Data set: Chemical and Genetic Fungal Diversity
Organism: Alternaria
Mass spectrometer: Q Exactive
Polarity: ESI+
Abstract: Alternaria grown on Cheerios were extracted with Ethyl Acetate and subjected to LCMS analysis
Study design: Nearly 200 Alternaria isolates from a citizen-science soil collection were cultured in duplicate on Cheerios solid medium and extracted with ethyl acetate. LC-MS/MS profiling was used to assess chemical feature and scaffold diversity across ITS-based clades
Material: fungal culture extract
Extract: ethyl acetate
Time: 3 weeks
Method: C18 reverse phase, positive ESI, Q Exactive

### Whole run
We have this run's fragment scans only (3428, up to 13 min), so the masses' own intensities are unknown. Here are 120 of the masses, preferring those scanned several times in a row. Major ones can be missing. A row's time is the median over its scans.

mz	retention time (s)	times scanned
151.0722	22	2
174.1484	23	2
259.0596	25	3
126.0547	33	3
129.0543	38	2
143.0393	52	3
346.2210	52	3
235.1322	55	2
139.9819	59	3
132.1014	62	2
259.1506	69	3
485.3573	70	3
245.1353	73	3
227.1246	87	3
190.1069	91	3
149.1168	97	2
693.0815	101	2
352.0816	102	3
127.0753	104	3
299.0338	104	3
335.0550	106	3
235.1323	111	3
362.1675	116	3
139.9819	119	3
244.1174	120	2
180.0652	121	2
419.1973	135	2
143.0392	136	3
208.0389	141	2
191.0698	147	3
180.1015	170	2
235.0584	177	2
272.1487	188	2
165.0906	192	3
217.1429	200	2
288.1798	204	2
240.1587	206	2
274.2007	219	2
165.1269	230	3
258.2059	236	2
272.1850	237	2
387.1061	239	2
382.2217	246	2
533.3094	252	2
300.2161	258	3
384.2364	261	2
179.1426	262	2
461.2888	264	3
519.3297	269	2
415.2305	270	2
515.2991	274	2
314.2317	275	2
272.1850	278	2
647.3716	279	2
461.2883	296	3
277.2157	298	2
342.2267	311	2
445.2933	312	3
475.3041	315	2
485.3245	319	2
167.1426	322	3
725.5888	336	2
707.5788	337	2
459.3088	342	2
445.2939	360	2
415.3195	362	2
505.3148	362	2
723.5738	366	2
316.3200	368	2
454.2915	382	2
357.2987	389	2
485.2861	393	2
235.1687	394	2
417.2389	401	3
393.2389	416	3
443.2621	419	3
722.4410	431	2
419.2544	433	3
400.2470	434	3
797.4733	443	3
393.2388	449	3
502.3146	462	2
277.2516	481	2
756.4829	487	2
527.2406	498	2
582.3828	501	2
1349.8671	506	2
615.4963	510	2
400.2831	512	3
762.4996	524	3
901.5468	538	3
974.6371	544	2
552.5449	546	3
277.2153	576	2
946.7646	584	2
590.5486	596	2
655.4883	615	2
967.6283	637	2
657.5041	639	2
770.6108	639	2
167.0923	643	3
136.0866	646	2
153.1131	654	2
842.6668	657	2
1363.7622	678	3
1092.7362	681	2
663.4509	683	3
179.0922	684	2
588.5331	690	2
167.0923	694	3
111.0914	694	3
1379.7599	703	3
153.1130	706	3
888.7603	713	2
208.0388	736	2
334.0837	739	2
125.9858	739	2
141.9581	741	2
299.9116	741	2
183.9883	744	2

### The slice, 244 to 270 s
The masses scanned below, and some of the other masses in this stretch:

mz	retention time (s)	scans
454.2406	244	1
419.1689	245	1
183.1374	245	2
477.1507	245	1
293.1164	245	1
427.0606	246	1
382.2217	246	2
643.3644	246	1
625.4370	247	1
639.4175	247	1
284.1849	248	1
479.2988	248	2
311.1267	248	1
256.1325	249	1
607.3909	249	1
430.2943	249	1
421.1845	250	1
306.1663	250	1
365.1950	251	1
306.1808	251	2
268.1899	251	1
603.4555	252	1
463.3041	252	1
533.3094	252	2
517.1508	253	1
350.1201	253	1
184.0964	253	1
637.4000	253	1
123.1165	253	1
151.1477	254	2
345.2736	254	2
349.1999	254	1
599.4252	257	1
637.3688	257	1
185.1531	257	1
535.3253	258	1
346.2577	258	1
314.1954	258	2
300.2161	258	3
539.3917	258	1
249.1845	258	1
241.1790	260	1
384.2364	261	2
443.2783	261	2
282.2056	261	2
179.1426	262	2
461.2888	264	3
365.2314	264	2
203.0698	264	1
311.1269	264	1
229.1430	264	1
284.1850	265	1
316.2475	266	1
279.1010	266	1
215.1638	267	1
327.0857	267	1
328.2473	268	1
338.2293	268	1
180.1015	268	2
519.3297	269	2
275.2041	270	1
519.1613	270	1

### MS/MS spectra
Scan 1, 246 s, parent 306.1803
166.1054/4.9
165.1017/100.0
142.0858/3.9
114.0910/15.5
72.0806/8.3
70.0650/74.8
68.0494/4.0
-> Ion formula probably C16H24N3O3+.
Fragment ions:
165.1017: C9H13N2O+
114.0910: C6H12NO+
72.0806: C4H10N+
70.0650: C4H8N+

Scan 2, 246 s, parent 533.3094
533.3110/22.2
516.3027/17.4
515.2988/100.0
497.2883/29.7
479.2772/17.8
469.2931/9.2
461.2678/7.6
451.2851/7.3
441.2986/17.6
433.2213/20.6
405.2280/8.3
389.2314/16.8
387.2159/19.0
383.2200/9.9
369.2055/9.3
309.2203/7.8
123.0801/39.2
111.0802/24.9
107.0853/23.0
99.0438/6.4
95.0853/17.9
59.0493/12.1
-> Composition C30H45O8+; not identified further.
Fragment ions:
533.3110: C30H45O8+ precursor
515.2988: C30H43O7+
497.2883: C30H41O6+
479.2772: C30H39O5+
469.2931: C29H41O5+
461.2678: C30H37O4+
441.2986: C28H41O4+
433.2213: C24H33O7+
389.2314: C23H33O5+
387.2159: C23H31O5+
383.2200: C24H31O4+
369.2055: C23H29O4+
309.2203: C22H29O+
123.0801: C8H11O+
111.0802: C7H11O+
107.0853: C8H11+
99.0438: C5H7O2+
95.0853: C7H11+
59.0493: C3H7O+

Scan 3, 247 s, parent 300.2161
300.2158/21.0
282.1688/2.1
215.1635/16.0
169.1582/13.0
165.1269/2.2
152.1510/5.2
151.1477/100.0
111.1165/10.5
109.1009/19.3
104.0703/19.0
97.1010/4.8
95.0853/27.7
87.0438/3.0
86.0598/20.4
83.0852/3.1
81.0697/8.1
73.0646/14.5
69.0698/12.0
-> Composition C16H30NO4+; not identified further.
Fragment ions:
300.2158: C16H30NO4+ precursor
215.1635: C12H23O3+
169.1582: C11H21O+
151.1477: C11H19+
111.1165: C8H15+
109.1009: C8H13+
104.0703: C4H10NO2+
97.1010: C7H13+
95.0853: C7H11+
86.0598: C4H8NO+
81.0697: C6H9+
73.0646: C4H9O+
69.0698: C5H9+

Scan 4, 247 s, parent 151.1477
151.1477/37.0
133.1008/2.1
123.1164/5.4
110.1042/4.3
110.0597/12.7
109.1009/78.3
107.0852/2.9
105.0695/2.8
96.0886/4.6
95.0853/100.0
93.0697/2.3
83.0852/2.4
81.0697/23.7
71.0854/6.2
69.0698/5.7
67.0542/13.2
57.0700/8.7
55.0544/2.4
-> Composition C11H19+; not identified further.
Fragment ions:
151.1477: C11H19+ precursor
109.1009: C8H13+
95.0853: C7H11+
81.0697: C6H9+
71.0854: C5H11+
69.0698: C5H9+
67.0542: C5H7+
57.0700: C4H9+

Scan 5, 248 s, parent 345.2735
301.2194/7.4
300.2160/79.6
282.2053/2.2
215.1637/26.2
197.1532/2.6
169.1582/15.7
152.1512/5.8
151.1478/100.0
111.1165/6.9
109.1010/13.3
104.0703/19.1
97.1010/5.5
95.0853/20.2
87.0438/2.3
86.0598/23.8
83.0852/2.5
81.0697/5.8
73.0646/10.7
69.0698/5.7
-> Ion C18H37N2O4+, likely [M+NH4]+ of C18H33NO4; structure open.
Fragment ions:
300.2160: C16H30NO4+
215.1637: C12H23O3+
169.1582: C11H21O+
151.1478: C11H19+
111.1165: C8H15+
109.1010: C8H13+
104.0703: C4H10NO2+
97.1010: C7H13+
95.0853: C7H11+
86.0598: C4H8NO+
81.0697: C6H9+
73.0646: C4H9O+
69.0698: C5H9+

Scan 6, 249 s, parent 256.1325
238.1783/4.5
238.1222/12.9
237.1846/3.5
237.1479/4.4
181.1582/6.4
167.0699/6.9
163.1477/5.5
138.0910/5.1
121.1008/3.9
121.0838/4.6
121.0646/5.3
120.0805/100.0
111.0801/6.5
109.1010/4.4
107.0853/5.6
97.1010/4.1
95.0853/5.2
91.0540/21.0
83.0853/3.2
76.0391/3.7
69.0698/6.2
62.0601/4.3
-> Ion C16H18NO2+, likely [M+H]+ of C16H17NO2; structure open. Class: Benzene and substituted derivatives.
Fragment ions:
238.1222: C16H16NO+
138.0910: C8H12NO+
121.0646: C8H9O+
120.0805: C8H10N+
111.0801: C7H11O+
109.1010: C8H13+
107.0853: C8H11+
97.1010: C7H13+
95.0853: C7H11+
91.0540: C7H7+
69.0698: C5H9+
62.0601: C2H8NO+

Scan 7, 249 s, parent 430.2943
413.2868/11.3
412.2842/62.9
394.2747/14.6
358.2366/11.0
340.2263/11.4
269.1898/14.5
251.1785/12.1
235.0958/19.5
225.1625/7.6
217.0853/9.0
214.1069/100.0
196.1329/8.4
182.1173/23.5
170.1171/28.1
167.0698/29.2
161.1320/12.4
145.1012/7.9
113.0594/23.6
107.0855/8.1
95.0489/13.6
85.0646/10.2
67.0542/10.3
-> C26H39NO4, [M+H]+: CCC(C)c1c(O)c(C(=O)C2C3C(C)CC(C)CC3C=CC2C2(C)OC2C)c(O)n1C or an isomer (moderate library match).
Fragment ions:
412.2842: C26H38NO3+
358.2366: C22H32NO3+
340.2263: C22H30NO2+
225.1625: C17H21+
214.1069: C10H16NO4+
196.1329: C11H18NO2+
182.1173: C10H16NO2+
170.1171: C9H16NO2+
161.1320: C12H17+
145.1012: C11H13+
107.0855: C8H11+

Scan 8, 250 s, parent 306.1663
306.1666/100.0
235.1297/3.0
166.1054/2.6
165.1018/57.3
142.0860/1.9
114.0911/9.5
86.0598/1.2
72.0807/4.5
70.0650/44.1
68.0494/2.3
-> Composition C15H25NNaO4+; not identified further. Another ion of the same compound would help confirm this.

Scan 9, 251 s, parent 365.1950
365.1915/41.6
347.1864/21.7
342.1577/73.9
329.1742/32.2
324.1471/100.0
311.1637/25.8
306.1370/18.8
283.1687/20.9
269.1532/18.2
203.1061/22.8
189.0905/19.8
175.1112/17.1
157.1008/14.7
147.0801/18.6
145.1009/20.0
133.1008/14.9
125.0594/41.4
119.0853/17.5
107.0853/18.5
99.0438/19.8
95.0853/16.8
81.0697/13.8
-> Ion C20H29O6+, likely [M+H]+ of C20H28O6; structure open.
Fragment ions:
365.1915: C20H29O6+ precursor
329.1742: C20H25O4+
311.1637: C20H23O3+
283.1687: C19H23O2+
269.1532: C18H21O2+
203.1061: C13H15O2+
189.0905: C12H13O2+
175.1112: C12H15O+
157.1008: C12H13+
147.0801: C10H11O+
145.1009: C11H13+
133.1008: C10H13+
125.0594: C7H9O2+
119.0853: C9H11+
107.0853: C8H11+
99.0438: C5H7O2+
95.0853: C7H11+
81.0697: C6H9+

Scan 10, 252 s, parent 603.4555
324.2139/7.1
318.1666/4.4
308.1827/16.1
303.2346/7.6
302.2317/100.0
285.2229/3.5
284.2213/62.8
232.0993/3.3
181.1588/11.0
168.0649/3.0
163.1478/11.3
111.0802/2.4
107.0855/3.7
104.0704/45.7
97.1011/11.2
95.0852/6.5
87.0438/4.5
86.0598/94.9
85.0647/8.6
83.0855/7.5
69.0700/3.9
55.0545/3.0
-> Ion formula probably C32H63N2O8+.
Fragment ions:
302.2317: C16H32NO4+
284.2213: C16H30NO3+
181.1588: C12H21O+
163.1478: C12H19+
104.0704: C4H10NO2+
97.1011: C7H13+
95.0852: C7H11+
87.0438: C4H7O2+
86.0598: C4H8NO+
85.0647: C5H9O+
83.0855: C6H11+

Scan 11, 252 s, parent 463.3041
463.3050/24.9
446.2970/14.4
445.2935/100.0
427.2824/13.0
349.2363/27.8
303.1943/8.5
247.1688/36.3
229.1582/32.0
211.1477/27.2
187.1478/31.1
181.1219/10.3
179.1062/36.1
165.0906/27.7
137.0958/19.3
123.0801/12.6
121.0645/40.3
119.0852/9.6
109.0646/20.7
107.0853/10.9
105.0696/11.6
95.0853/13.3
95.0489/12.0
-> Composition C27H43O6+; not identified further.
Fragment ions:
463.3050: C27H43O6+ precursor
445.2935: C27H41O5+
427.2824: C27H39O4+
349.2363: C21H33O4+
303.1943: C19H27O3+
247.1688: C16H23O2+
229.1582: C16H21O+
211.1477: C16H19+
187.1478: C14H19+
181.1219: C11H17O2+
179.1062: C11H15O2+
165.0906: C10H13O2+
137.0958: C9H13O+
123.0801: C8H11O+
121.0645: C8H9O+
119.0852: C9H11+
109.0646: C7H9O+
107.0853: C8H11+
105.0696: C8H9+
95.0853: C7H11+
95.0489: C6H7O+

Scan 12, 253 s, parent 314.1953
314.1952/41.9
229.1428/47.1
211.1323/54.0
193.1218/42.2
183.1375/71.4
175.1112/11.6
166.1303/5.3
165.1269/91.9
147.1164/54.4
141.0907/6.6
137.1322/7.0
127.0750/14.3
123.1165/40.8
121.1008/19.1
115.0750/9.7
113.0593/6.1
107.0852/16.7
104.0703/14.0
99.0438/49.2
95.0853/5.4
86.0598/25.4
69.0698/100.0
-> Ion formula probably C16H28NO5+. This scan alone may not settle the call.
Fragment ions:
314.1952: C16H28NO5+ precursor
229.1428: C12H21O4+
211.1323: C12H19O3+
193.1218: C12H17O2+
183.1375: C11H19O2+
165.1269: C11H17O+
147.1164: C11H15+
141.0907: C8H13O2+
137.1322: C10H17+
127.0750: C7H11O2+
115.0750: C6H11O2+
113.0593: C6H9O2+
107.0852: C8H11+
104.0703: C4H10NO2+
99.0438: C5H7O2+
95.0853: C7H11+
86.0598: C4H8NO+
69.0698: C5H9+

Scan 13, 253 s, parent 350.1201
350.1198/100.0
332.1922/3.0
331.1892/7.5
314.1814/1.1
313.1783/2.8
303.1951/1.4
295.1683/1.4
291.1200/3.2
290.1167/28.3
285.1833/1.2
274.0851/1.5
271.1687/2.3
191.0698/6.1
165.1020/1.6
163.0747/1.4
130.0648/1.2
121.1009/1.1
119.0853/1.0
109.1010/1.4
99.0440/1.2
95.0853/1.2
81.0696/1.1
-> Fragments with one fitting formula: 109.1010 C8H13+.

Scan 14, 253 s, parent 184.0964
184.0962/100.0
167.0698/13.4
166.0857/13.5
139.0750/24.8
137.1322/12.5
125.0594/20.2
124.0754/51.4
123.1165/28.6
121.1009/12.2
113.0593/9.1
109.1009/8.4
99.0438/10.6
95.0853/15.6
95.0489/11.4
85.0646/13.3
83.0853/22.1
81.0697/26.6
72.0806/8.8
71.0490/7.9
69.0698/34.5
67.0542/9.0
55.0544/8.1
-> Composition C9H14NO3+; not identified further.
Fragment ions:
184.0962: C9H14NO3+ precursor
167.0698: C9H11O3+
166.0857: C9H12NO2+
139.0750: C8H11O2+
125.0594: C7H9O2+
113.0593: C6H9O2+
109.1009: C8H13+
99.0438: C5H7O2+
95.0853: C7H11+
95.0489: C6H7O+
85.0646: C5H9O+
83.0853: C6H11+
81.0697: C6H9+
71.0490: C4H7O+
69.0698: C5H9+
67.0542: C5H7+
55.0544: C4H7+

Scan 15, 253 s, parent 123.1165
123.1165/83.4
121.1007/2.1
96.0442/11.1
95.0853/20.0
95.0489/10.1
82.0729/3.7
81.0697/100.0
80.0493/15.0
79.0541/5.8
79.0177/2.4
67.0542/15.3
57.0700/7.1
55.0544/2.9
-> Composition C9H15+; not identified further.
Fragment ions:
95.0853: C7H11+
81.0697: C6H9+
79.0541: C6H7+
67.0542: C5H7+
57.0700: C4H9+

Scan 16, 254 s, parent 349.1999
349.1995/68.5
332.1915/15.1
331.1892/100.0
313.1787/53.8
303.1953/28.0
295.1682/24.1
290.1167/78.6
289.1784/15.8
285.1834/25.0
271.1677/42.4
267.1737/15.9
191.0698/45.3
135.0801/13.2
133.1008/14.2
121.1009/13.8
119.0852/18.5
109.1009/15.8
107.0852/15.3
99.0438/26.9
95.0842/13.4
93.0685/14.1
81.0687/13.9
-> Composition C20H29O5+; not identified further.
Fragment ions:
349.1995: C20H29O5+ precursor
331.1892: C20H27O4+
313.1787: C20H25O3+
303.1953: C19H27O3+
295.1682: C20H23O2+
289.1784: C18H25O3+
285.1834: C19H25O2+
271.1677: C18H23O2+
267.1737: C19H23O+
191.0698: C11H11O3+
135.0801: C9H11O+
133.1008: C10H13+
119.0852: C9H11+
109.1009: C8H13+
107.0852: C8H11+
99.0438: C5H7O2+

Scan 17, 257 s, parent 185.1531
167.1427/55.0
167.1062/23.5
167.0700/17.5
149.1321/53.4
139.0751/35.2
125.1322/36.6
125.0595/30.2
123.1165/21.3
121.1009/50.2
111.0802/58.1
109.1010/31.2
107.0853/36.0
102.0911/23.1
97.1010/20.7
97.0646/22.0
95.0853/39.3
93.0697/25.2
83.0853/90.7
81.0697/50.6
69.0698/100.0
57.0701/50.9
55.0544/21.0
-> Ion C11H21O2+, likely [M+H]+ of C11H20O2; structure open.
Fragment ions:
167.1427: C11H19O+
149.1321: C11H17+
125.1322: C9H17+
111.0802: C7H11O+
109.1010: C8H13+
107.0853: C8H11+
97.1010: C7H13+
97.0646: C6H9O+
95.0853: C7H11+
93.0697: C7H9+
83.0853: C6H11+
81.0697: C6H9+
69.0698: C5H9+
57.0701: C4H9+
55.0544: C4H7+

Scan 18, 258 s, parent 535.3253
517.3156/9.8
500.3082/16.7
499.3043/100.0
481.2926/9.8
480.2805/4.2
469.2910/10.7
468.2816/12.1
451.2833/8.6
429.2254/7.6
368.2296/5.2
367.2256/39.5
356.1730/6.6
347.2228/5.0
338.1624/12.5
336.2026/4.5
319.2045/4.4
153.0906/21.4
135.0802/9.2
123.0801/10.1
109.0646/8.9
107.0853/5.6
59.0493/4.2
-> Ion C30H47O8+, likely [M+H]+ of C30H46O8; structure open.
Fragment ions:
517.3156: C30H45O7+
499.3043: C30H43O6+
481.2926: C30H41O5+
451.2833: C29H39O4+
153.0906: C9H13O2+
135.0802: C9H11O+
123.0801: C8H11O+
109.0646: C7H9O+
107.0853: C8H11+
59.0493: C3H7O+

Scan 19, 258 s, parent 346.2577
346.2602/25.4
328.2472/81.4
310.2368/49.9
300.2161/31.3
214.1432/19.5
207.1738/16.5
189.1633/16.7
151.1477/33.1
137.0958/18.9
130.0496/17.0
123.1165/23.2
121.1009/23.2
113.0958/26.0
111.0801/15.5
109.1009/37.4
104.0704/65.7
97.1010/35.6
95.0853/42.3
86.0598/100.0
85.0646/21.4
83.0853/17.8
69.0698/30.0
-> Ion C18H36NO5+, likely [M+H]+ of C18H35NO5; structure open.
Fragment ions:
346.2602: C18H36NO5+ precursor
328.2472: C18H34NO4+
310.2368: C18H32NO3+
300.2161: C16H30NO4+
214.1432: C11H20NO3+
189.1633: C14H21+
151.1477: C11H19+
137.0958: C9H13O+
130.0496: C5H8NO3+
113.0958: C7H13O+
111.0801: C7H11O+
109.1009: C8H13+
104.0704: C4H10NO2+
97.1010: C7H13+
95.0853: C7H11+
86.0598: C4H8NO+
85.0646: C5H9O+
83.0853: C6H11+
69.0698: C5H9+

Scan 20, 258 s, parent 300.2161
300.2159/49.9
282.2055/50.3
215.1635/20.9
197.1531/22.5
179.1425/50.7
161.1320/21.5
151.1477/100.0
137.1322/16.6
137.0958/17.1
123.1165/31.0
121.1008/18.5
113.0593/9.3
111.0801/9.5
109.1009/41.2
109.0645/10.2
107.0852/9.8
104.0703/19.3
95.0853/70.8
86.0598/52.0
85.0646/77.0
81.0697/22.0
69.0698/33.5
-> Composition C16H30NO4+; not identified further.
Fragment ions:
300.2159: C16H30NO4+ precursor
282.2055: C16H28NO3+
215.1635: C12H23O3+
197.1531: C12H21O2+
179.1425: C12H19O+
161.1320: C12H17+
151.1477: C11H19+
137.1322: C10H17+
137.0958: C9H13O+
113.0593: C6H9O2+
111.0801: C7H11O+
109.1009: C8H13+
109.0645: C7H9O+
107.0852: C8H11+
104.0703: C4H10NO2+
95.0853: C7H11+
86.0598: C4H8NO+
85.0646: C5H9O+
81.0697: C6H9+
69.0698: C5H9+

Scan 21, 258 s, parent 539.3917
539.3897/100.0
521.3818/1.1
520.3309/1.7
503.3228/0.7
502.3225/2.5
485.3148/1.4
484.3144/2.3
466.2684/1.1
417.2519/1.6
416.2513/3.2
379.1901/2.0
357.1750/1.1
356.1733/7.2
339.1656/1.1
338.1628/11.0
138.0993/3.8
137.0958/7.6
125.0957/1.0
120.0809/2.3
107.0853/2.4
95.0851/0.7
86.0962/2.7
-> Fragments with one fitting formula: 137.0958 C9H13O+, 125.0957 C8H13O+, 120.0809 C8H10N+, 107.0853 C8H11+, 95.0851 C7H11+, 86.0962 C5H12N+. Often a marker: 120.0809 (phenylalanine immonium), 86.0962 (leucine or isoleucine immonium); isomers are possible.

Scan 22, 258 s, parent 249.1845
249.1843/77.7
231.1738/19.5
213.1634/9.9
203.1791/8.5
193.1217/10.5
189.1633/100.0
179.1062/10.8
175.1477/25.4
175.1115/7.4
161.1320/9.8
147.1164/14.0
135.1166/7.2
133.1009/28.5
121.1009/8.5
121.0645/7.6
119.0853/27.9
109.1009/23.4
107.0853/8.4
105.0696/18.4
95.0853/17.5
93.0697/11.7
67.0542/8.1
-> Composition C16H25O2+; not identified further.
Fragment ions:
249.1843: C16H25O2+ precursor
231.1738: C16H23O+
213.1634: C16H21+
203.1791: C15H23+
193.1217: C12H17O2+
189.1633: C14H21+
179.1062: C11H15O2+
175.1477: C13H19+
175.1115: C12H15O+
161.1320: C12H17+
147.1164: C11H15+
135.1166: C10H15+
133.1009: C10H13+
121.0645: C8H9O+
119.0853: C9H11+
109.1009: C8H13+
107.0853: C8H11+
105.0696: C8H9+
95.0853: C7H11+
93.0697: C7H9+
67.0542: C5H7+

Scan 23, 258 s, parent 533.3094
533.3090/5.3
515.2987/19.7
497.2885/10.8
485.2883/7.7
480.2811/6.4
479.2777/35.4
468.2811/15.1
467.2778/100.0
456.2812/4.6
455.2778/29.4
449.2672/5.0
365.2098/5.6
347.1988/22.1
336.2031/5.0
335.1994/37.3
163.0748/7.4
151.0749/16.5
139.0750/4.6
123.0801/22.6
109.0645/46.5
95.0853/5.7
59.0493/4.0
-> Ion C30H45O8+, likely [M+H]+ of C30H44O8; structure open.
Fragment ions:
533.3090: C30H45O8+ precursor
515.2987: C30H43O7+
497.2885: C30H41O6+
485.2883: C29H41O6+
479.2777: C30H39O5+
467.2778: C29H39O5+
455.2778: C28H39O5+
449.2672: C29H37O4+
163.0748: C10H11O2+
151.0749: C9H11O2+
139.0750: C8H11O2+
123.0801: C8H11O+
109.0645: C7H9O+
95.0853: C7H11+
59.0493: C3H7O+

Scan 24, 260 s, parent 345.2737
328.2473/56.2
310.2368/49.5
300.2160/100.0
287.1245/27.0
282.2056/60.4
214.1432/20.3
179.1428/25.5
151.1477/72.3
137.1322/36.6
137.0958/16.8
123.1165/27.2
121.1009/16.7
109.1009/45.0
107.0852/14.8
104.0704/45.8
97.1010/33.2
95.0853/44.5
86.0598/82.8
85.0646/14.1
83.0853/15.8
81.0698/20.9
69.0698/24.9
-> Ion formula probably C18H37N2O4+.
Fragment ions:
328.2473: C18H34NO4+
310.2368: C18H32NO3+
300.2160: C16H30NO4+
282.2056: C16H28NO3+
214.1432: C11H20NO3+
179.1428: C12H19O+
151.1477: C11H19+
137.1322: C10H17+
137.0958: C9H13O+
109.1009: C8H13+
107.0852: C8H11+
104.0704: C4H10NO2+
97.1010: C7H13+
95.0853: C7H11+
86.0598: C4H8NO+
85.0646: C5H9O+
83.0853: C6H11+
81.0698: C6H9+
69.0698: C5H9+

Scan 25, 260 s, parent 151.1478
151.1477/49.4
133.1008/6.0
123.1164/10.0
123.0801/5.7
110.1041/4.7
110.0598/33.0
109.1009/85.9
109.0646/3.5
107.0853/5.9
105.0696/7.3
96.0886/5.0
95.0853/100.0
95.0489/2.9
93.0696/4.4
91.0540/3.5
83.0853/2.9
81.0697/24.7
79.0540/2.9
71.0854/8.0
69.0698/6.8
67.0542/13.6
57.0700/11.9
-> Composition C11H19+; not identified further.
Fragment ions:
151.1477: C11H19+ precursor
109.1009: C8H13+
107.0853: C8H11+
95.0853: C7H11+
93.0696: C7H9+
81.0697: C6H9+
71.0854: C5H11+
69.0698: C5H9+
67.0542: C5H7+
57.0700: C4H9+

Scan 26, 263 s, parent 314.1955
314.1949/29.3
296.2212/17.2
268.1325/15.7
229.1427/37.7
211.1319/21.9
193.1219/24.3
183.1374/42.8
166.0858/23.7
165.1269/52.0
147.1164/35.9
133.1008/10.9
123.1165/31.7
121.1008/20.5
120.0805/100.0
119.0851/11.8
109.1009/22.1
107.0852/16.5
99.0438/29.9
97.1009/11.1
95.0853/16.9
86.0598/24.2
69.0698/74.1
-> Ion formula probably C16H28NO5+.
Fragment ions:
314.1949: C16H28NO5+ precursor
229.1427: C12H21O4+
211.1319: C12H19O3+
193.1219: C12H17O2+
183.1374: C11H19O2+
166.0858: C9H12NO2+
165.1269: C11H17O+
147.1164: C11H15+
133.1008: C10H13+
120.0805: C8H10N+
119.0851: C9H11+
109.1009: C8H13+
107.0852: C8H11+
99.0438: C5H7O2+
97.1009: C7H13+
95.0853: C7H11+
86.0598: C4H8NO+
69.0698: C5H9+

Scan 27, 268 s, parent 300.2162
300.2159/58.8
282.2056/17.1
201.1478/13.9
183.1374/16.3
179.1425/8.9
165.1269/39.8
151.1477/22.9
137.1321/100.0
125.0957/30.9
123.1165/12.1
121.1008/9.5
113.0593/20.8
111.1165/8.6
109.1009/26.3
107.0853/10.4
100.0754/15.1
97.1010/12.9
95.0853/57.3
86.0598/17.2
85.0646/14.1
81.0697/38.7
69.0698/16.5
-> Composition C16H30NO4+; not identified further.
Fragment ions:
300.2159: C16H30NO4+ precursor
282.2056: C16H28NO3+
201.1478: C11H21O3+
183.1374: C11H19O2+
179.1425: C12H19O+
165.1269: C11H17O+
151.1477: C11H19+
137.1321: C10H17+
125.0957: C8H13O+
113.0593: C6H9O2+
111.1165: C8H15+
109.1009: C8H13+
107.0853: C8H11+
97.1010: C7H13+
95.0853: C7H11+
85.0646: C5H9O+
81.0697: C6H9+
69.0698: C5H9+

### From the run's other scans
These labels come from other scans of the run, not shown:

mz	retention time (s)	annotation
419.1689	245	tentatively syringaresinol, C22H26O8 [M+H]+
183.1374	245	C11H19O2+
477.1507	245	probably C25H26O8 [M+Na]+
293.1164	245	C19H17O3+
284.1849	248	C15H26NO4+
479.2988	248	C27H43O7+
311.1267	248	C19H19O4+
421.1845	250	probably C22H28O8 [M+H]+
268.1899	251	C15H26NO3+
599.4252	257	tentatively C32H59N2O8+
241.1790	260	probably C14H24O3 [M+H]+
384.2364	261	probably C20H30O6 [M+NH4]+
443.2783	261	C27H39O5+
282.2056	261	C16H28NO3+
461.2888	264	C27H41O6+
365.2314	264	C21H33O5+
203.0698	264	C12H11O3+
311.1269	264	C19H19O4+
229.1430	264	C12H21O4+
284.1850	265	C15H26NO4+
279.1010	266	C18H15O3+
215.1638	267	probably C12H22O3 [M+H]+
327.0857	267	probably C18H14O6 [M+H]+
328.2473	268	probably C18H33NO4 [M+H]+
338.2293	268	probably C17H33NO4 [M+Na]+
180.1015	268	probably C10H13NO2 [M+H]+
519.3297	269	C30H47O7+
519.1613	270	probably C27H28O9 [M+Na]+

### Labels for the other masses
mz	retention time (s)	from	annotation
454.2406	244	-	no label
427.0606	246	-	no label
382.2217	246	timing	probably [M+NH4]+ of the molecule that gives 365.1950 (C20H28O6)
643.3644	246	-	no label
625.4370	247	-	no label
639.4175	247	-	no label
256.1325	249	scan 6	probably C16H17NO2 [M+H]+
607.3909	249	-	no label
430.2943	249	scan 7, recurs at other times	tentatively CCC(C)c1c(O)c(C(=O)C2C3C(C)CC(C)CC3C=CC2C2(C)OC2C)c(O)n1C or an isomer, C26H39NO4 [M+H]+ (perhaps background, or a peak's tail)
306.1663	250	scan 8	probably C15H25NNaO4+
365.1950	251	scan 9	probably C20H28O6 [M+H]+
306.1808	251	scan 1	tentatively C16H24N3O3+
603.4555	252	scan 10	tentatively C32H63N2O8+
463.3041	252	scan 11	C27H43O6+
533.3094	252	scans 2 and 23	probably C30H44O8 [M+H]+
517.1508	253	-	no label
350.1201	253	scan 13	no label
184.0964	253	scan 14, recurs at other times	C9H14NO3+ (perhaps background, or a peak's tail)
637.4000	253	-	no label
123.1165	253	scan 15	C9H15+
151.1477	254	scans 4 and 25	C11H19+
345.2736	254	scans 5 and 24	probably C18H33NO4 [M+NH4]+
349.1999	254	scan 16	C20H29O5+
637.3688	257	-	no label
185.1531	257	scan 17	probably C11H20O2 [M+H]+
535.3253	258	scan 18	probably C30H46O8 [M+H]+
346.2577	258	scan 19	probably C18H35NO5 [M+H]+
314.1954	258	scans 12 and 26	tentatively C16H28NO5+
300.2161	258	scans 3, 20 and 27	C16H30NO4+
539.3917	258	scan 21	no label
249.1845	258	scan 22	C16H25O2+
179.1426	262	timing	probably [M+H-2H2O]+ of the molecule that gives 215.1638 (C12H22O3)
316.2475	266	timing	probably [M+H]+ of the molecule that gives 338.2293 (C17H33NO4)
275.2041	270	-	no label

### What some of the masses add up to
- At 251 s, 2 masses probably come from one molecule, C20H28O6: 365.1950 [M+H]+ and 382.2217 [M+NH4]+.
- At 267 s, 2 masses probably come from one molecule, C12H22O3: 215.1638 [M+H]+ and 179.1426 [M+H-2H2O]+.
- At 268 s, 2 masses probably come from one molecule, C17H33NO4: 338.2293 [M+Na]+ and 316.2475 [M+H]+.